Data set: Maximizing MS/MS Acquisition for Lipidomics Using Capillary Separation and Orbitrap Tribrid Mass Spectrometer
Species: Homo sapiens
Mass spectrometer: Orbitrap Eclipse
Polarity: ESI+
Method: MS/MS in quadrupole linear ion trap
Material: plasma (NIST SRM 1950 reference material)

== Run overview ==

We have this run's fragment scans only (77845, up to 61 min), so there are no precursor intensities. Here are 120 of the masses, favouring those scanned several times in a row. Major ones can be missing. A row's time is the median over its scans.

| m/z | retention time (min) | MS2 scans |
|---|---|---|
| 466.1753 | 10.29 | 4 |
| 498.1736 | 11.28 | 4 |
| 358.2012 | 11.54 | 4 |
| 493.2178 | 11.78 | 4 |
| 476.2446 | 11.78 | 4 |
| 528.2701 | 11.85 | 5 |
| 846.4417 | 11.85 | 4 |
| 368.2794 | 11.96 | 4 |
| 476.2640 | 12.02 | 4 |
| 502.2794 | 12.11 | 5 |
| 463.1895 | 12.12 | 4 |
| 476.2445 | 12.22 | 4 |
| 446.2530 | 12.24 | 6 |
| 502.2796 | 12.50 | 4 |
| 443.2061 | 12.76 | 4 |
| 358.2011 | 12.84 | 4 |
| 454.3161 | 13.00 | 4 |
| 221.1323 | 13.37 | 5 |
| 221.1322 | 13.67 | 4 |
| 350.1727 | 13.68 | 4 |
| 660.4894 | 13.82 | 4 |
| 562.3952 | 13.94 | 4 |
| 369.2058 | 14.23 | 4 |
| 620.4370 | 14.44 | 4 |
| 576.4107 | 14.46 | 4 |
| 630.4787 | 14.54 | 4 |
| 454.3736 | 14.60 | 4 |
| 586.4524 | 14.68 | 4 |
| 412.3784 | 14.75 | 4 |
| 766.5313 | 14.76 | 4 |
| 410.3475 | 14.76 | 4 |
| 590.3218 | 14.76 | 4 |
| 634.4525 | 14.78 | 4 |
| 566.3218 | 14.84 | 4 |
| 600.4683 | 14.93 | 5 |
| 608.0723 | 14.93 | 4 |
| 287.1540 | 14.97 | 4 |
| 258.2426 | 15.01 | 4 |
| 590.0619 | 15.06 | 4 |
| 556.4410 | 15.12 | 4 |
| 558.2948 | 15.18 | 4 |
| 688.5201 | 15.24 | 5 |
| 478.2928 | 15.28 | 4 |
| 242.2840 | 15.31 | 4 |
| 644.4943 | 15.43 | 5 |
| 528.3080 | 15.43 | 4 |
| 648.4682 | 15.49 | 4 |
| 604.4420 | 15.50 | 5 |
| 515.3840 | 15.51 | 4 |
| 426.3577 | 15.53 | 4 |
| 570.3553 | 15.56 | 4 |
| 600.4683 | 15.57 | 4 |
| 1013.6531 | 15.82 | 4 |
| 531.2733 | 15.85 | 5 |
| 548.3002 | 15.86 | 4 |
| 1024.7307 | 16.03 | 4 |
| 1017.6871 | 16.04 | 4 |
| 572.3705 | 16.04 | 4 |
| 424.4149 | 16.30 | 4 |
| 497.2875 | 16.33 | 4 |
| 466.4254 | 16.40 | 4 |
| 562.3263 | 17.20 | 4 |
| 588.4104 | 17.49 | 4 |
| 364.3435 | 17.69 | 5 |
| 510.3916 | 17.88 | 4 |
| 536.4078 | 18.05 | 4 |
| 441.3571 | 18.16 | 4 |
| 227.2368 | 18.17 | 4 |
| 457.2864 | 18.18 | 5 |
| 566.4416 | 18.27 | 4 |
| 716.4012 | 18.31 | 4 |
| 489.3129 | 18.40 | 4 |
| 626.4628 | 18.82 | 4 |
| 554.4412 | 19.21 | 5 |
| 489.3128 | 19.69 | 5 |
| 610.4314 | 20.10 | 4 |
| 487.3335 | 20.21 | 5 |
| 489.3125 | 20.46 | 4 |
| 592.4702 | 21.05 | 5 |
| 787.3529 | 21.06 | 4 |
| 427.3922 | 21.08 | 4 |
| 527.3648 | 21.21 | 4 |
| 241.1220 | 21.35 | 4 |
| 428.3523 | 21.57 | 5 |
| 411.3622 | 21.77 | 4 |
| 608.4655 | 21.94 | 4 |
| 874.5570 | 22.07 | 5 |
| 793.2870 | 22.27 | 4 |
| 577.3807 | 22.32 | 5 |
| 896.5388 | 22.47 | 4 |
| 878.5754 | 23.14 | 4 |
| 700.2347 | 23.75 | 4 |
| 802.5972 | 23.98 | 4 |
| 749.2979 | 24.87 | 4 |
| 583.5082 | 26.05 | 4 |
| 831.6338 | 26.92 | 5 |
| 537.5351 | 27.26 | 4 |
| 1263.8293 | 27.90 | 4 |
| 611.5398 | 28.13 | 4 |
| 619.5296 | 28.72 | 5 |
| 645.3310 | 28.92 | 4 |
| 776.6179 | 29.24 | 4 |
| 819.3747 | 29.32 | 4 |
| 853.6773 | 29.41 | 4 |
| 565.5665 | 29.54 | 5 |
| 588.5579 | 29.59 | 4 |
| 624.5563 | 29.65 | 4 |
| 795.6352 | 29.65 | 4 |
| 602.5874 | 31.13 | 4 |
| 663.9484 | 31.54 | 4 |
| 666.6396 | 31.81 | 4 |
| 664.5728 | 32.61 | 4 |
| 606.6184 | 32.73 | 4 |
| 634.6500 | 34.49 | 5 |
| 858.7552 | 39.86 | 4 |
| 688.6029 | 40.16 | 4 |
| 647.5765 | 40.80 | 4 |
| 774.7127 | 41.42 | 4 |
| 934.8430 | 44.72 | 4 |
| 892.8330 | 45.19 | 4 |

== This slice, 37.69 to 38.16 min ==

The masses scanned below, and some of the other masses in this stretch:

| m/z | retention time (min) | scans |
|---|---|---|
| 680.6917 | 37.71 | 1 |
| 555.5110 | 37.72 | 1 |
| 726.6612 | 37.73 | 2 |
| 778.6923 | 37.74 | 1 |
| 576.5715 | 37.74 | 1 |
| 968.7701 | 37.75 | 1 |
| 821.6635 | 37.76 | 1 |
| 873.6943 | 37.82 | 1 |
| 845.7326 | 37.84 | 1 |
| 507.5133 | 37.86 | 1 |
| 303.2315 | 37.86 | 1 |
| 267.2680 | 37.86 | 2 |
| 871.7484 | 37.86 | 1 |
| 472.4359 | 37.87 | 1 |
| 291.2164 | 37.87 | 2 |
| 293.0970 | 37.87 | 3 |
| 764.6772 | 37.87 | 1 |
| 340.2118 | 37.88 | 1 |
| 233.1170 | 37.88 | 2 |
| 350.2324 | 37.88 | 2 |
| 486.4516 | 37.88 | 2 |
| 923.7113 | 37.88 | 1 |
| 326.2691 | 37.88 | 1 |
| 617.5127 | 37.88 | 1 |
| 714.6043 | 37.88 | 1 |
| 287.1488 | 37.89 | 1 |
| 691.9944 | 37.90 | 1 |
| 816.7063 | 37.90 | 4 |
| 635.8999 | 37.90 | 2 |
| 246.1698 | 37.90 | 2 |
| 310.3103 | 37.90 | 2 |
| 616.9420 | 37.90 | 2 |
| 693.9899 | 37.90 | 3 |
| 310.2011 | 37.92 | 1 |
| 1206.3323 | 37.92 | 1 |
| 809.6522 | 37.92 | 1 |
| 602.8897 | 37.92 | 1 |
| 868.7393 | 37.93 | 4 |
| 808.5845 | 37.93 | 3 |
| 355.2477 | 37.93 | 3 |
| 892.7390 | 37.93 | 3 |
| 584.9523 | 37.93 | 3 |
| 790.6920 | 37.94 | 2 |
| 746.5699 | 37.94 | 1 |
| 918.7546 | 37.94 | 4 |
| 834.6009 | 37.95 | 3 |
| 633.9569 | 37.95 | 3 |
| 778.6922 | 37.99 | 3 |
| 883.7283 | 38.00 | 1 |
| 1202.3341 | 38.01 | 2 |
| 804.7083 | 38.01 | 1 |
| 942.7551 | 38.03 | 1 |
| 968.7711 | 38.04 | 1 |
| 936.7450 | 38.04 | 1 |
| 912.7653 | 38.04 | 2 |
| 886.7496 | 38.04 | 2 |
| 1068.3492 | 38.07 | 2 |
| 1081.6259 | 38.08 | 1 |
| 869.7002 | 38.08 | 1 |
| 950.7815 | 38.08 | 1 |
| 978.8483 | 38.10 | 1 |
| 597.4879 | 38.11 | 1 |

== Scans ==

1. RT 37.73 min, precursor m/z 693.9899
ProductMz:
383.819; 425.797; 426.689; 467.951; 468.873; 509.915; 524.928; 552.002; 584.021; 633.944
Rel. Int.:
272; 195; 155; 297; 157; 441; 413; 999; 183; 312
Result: Likely inorganic or metal-containing ion.

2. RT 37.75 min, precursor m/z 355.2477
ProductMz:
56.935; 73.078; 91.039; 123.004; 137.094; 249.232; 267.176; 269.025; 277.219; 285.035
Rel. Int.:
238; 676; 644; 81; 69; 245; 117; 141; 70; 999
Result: No annotation.

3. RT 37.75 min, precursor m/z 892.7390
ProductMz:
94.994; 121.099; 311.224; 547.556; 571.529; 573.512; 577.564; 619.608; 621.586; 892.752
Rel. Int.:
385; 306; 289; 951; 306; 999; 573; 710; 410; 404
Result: Ion formula probably C57H98NO6+.

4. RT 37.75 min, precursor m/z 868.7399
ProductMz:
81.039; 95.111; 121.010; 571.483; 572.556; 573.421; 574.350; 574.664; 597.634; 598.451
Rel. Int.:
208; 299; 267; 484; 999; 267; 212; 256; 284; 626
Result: Ion formula probably C55H98NO6+.

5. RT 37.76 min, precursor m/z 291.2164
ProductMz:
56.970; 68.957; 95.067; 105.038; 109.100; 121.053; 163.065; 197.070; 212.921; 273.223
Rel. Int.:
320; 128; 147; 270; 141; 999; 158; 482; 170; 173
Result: No confident match or formula.

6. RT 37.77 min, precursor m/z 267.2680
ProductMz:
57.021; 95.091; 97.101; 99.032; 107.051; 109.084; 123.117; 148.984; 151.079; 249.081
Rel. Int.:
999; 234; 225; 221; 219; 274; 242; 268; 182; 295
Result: No confident match or formula.

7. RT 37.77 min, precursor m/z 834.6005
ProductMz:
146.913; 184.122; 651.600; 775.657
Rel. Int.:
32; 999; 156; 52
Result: Ion formula probably C48H85NO8P+. Much of the strong signal is not assigned to this ion.

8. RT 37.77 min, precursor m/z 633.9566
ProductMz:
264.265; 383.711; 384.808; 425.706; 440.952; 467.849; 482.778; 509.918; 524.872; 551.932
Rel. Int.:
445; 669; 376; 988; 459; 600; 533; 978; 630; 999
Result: Likely inorganic or metal-containing ion.

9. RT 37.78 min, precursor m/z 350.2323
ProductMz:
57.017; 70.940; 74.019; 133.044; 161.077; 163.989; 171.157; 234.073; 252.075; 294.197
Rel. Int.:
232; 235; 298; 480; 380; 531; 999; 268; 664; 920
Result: Ion formula probably C20H32NO4+. Much of the strong signal is not assigned to this ion.

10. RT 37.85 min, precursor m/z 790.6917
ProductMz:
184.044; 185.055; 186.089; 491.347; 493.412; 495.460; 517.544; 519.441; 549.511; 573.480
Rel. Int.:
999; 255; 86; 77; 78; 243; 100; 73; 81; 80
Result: Ion formula probably C49H92NO6+. Much of the strong signal is not assigned to this ion.

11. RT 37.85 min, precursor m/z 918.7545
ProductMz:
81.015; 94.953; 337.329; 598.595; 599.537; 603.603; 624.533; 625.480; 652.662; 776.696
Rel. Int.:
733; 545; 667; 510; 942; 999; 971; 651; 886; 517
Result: The ion is C59H100NO6+.

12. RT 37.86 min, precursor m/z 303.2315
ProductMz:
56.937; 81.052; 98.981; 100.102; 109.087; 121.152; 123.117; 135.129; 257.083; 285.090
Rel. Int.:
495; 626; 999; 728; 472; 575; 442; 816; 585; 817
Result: Unknown.

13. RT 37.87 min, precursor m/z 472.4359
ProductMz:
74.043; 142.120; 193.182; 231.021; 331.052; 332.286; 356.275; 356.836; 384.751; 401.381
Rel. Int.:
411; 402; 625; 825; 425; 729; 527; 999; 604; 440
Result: Ion formula probably C28H58NO4+. Much of the strong signal is not assigned to this ion.

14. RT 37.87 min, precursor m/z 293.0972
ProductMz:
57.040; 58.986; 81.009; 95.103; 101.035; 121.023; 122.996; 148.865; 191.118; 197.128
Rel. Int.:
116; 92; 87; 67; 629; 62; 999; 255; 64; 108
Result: The ion is C19H14FO2+. This scan alone may not settle the call. Much of the strong signal is not assigned to this ion.

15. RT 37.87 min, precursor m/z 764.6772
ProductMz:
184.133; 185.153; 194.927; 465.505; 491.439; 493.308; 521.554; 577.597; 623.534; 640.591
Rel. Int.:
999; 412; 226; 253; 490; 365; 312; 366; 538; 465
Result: Ion formula probably C47H90NO6+.

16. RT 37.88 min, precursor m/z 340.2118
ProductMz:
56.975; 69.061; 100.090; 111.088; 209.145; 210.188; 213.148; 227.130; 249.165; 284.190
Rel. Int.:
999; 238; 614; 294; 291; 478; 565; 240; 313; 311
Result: Ion formula probably C18H30NO5+.

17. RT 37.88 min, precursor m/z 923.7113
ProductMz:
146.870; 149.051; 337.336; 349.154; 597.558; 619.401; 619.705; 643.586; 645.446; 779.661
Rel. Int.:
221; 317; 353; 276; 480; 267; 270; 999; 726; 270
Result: The ion is C59H96NaO6+. Another ion of the same compound would help confirm this.

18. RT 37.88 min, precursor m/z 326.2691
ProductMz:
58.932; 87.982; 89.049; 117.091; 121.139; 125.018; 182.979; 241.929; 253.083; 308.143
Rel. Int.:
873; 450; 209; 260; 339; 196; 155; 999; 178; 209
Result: Ion formula probably C19H36NO3+. Much of the strong signal is not assigned to this ion.

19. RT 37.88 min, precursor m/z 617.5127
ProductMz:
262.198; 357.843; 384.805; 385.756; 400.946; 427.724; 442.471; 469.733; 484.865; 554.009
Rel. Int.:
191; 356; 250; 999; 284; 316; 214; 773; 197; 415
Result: Likely inorganic or metal-containing ion.

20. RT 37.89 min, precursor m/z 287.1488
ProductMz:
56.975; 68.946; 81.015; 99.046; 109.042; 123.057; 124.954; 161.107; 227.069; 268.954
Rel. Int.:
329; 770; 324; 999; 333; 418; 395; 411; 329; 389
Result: Unknown.

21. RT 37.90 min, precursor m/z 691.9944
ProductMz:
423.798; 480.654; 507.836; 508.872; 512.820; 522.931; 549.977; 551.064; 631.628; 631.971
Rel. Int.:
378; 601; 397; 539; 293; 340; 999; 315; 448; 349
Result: Likely inorganic or metal-containing ion.

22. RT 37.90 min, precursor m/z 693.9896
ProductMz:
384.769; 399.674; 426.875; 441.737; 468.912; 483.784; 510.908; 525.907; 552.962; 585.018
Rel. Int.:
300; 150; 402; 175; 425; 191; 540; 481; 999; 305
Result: Likely inorganic or metal-containing ion.

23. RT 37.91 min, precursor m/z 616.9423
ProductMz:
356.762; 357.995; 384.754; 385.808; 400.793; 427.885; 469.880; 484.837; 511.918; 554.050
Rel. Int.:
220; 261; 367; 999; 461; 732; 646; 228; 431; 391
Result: Likely inorganic or metal-containing ion.

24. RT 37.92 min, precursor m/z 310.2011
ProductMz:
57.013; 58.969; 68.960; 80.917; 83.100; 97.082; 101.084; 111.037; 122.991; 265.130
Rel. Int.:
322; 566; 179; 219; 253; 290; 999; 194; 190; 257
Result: Ion formula probably C17H28NO4+. Much of the strong signal is not assigned to this ion.

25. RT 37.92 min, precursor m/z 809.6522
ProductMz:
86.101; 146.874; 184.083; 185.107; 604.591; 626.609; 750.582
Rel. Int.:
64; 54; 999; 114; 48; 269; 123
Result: Probably SM 42:4;O2, C47H89N2O6P, as [M+H]+. This scan alone may not settle the call.
Assigned peaks:
  m/z 184.083 C8H12N2O3+•
  m/z 185.107 C12H13N2+

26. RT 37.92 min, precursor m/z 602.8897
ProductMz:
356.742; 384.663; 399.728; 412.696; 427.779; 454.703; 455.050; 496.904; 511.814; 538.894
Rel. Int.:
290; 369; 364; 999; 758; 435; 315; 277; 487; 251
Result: Likely inorganic or metal-containing ion.

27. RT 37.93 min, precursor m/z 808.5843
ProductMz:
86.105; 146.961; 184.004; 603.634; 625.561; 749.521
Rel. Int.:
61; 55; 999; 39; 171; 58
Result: Ion formula probably C46H83NO8P+.

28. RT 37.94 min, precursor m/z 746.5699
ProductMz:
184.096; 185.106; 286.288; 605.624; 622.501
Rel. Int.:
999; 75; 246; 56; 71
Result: Ion C41H81NO8P+, likely [M+H]+ of C41H80NO8P; structure open. This scan alone may not settle the call.
Assigned peaks:
  m/z 184.096 C9H14NO3+

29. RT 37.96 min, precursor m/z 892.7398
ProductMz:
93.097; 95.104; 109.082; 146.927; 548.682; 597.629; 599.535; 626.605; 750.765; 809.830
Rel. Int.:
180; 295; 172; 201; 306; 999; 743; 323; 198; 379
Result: The ion is C57H98NO6+.

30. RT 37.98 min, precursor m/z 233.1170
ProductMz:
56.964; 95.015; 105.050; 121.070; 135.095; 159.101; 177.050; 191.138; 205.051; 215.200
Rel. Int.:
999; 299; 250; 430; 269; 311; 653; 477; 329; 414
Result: Not annotated.

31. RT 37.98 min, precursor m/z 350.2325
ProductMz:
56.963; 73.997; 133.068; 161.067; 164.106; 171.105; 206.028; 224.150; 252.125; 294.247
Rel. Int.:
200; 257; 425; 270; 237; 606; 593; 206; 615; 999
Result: Ion formula probably C20H32NO4+. Much of the strong signal is not assigned to this ion.

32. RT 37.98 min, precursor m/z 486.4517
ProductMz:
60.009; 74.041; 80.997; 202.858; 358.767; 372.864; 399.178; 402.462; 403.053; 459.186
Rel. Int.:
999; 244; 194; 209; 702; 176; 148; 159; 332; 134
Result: Ion formula probably C29H60NO4+.

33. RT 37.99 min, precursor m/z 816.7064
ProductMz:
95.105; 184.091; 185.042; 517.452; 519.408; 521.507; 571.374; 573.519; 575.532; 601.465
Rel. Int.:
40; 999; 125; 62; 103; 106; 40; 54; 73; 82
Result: Ion formula probably C51H94NO6+. Much of the strong signal is not assigned to this ion.

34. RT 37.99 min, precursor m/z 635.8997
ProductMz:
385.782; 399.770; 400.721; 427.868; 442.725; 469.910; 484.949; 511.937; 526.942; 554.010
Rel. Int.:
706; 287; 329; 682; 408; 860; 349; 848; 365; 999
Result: Likely inorganic or metal-containing ion.

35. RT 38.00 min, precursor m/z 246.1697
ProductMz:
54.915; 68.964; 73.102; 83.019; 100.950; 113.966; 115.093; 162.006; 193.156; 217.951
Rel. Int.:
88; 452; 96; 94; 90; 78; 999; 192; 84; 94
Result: Ion formula probably C12H24NO4+. Much of the strong signal is not assigned to this ion.

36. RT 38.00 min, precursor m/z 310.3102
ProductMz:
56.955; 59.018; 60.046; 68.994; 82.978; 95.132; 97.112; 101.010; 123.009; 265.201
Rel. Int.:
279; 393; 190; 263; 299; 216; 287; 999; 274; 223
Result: Ion formula probably C20H40NO+. Much of the strong signal is not assigned to this ion.

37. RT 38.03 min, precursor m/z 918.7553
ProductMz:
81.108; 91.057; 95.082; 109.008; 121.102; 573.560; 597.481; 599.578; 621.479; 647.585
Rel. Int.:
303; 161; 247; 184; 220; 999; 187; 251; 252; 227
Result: The ion is C59H100NO6+.

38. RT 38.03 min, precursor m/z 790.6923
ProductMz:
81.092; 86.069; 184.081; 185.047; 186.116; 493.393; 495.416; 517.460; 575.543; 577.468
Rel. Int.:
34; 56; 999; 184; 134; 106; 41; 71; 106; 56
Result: Ion formula probably C49H92NO6+. Class: Glycerolipids.
Assigned peaks:
  m/z 184.081 C5H14NO6+
  m/z 185.047 C11H7NO2+•
  m/z 517.460 C34H61O3+

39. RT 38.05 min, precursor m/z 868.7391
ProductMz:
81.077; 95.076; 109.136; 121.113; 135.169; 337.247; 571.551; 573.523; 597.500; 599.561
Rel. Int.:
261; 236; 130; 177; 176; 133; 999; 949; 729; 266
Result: The ion is C55H98NO6+. Class: Glycerolipids.
Assigned peaks:
  m/z 573.523 C38H69O3+
  m/z 599.561 C37H75O5+

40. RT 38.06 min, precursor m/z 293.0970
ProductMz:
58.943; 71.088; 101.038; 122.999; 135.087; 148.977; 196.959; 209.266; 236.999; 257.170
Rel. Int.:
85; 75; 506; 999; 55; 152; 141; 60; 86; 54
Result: Ion formula probably C19H14FO2+. This scan alone may not settle the call. Much of the strong signal is not assigned to this ion.

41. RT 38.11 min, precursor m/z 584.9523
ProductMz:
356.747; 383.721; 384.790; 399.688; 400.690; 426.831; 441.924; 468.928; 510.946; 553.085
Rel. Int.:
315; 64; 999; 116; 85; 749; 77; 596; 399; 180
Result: Likely inorganic or metal-containing ion.

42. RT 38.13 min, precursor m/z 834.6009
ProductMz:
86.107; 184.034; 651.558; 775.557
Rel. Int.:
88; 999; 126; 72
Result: Ion formula probably C48H85NO8P+. This scan alone may not settle the call.

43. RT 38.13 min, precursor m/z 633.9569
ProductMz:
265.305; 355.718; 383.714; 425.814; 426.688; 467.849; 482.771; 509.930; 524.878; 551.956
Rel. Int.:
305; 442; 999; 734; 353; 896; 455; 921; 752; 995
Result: Likely inorganic or metal-containing ion.

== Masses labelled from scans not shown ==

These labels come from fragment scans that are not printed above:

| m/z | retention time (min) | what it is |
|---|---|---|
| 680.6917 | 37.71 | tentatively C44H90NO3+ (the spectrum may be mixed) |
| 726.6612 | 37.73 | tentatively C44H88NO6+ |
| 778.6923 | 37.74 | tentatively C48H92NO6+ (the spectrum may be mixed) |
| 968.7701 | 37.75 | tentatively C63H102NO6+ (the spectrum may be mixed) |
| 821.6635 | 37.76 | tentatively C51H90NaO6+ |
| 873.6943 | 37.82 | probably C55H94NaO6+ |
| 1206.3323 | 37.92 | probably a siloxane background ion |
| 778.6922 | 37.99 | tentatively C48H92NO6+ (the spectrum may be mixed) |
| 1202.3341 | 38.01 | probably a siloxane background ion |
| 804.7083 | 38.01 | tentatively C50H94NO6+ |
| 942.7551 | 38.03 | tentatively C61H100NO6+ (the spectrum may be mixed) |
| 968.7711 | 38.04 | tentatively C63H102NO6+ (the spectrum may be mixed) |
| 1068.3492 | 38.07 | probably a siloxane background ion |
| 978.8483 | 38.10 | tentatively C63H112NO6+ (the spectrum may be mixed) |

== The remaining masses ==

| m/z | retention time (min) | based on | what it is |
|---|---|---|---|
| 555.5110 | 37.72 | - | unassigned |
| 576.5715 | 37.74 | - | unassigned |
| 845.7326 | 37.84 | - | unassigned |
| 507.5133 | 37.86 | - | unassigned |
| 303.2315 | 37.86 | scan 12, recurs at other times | unassigned (perhaps background, or a peak's tail) |
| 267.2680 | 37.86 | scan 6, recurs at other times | unassigned (perhaps background, or a peak's tail) |
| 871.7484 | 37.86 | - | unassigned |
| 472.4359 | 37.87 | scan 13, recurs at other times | tentatively C28H58NO4+ (the spectrum may be mixed) (perhaps background, or a peak's tail) |
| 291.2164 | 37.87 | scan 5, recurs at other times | unassigned (perhaps background, or a peak's tail) |
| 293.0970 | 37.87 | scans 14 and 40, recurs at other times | probably C19H14FO2+ (the spectrum may be mixed) (perhaps background, or a peak's tail) |
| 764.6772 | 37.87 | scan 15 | tentatively C47H90NO6+ |
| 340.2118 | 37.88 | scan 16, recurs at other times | tentatively C18H30NO5+ (perhaps background, or a peak's tail) |
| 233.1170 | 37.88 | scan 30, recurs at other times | unassigned (perhaps background, or a peak's tail) |
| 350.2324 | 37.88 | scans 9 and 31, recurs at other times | tentatively C20H32NO4+ (the spectrum may be mixed) (perhaps background, or a peak's tail) |
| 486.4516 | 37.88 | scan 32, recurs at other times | tentatively C29H60NO4+ (perhaps background, or a peak's tail) |
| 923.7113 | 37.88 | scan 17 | probably C59H96NaO6+ |
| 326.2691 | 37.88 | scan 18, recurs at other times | tentatively C19H36NO3+ (the spectrum may be mixed) (perhaps background, or a peak's tail) |
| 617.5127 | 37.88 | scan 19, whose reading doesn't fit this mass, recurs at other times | unassigned (perhaps background, or a peak's tail) |
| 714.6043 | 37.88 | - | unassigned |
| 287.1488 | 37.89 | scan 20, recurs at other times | unassigned (perhaps background, or a peak's tail) |
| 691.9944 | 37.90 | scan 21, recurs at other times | probably an inorganic or metal-containing ion (perhaps background, or a peak's tail) |
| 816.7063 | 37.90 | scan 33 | tentatively C51H94NO6+ (the spectrum may be mixed) |
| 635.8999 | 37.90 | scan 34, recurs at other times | probably an inorganic or metal-containing ion (perhaps background, or a peak's tail) |
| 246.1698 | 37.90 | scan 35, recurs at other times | tentatively C12H24NO4+ (the spectrum may be mixed) (perhaps background, or a peak's tail) |
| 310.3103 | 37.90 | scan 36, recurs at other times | tentatively C20H40NO+ (the spectrum may be mixed) (perhaps background, or a peak's tail) |
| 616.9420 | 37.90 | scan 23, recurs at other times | probably an inorganic or metal-containing ion (perhaps background, or a peak's tail) |
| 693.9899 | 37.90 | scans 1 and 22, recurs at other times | probably an inorganic or metal-containing ion (perhaps background, or a peak's tail) |
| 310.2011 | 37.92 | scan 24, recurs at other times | tentatively C17H28NO4+ (the spectrum may be mixed) (perhaps background, or a peak's tail) |
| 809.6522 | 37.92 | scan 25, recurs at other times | likely SM 42:4;O2, C47H89N2O6P [M+H]+ (perhaps background, or a peak's tail) |
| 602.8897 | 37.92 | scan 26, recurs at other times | probably an inorganic or metal-containing ion (perhaps background, or a peak's tail) |
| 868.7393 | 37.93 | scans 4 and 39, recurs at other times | tentatively C55H98NO6+ (perhaps background, or a peak's tail) |
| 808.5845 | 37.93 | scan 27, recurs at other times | tentatively C46H83NO8P+ (perhaps background, or a peak's tail) |
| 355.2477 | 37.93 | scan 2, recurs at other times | unassigned (perhaps background, or a peak's tail) |
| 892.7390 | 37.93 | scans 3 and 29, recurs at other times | tentatively C57H98NO6+ (perhaps background, or a peak's tail) |
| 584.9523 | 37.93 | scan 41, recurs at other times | probably an inorganic or metal-containing ion (perhaps background, or a peak's tail) |
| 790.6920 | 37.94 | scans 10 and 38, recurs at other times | tentatively C49H92NO6+ (the spectrum may be mixed) (perhaps background, or a peak's tail) |
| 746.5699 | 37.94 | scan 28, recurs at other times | probably C41H80NO8P [M+H]+ (perhaps background, or a peak's tail) |
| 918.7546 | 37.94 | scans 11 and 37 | probably C59H100NO6+ |
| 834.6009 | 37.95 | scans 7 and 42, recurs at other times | tentatively C48H85NO8P+ (the spectrum may be mixed) (perhaps background, or a peak's tail) |
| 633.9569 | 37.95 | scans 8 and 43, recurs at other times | probably an inorganic or metal-containing ion (perhaps background, or a peak's tail) |
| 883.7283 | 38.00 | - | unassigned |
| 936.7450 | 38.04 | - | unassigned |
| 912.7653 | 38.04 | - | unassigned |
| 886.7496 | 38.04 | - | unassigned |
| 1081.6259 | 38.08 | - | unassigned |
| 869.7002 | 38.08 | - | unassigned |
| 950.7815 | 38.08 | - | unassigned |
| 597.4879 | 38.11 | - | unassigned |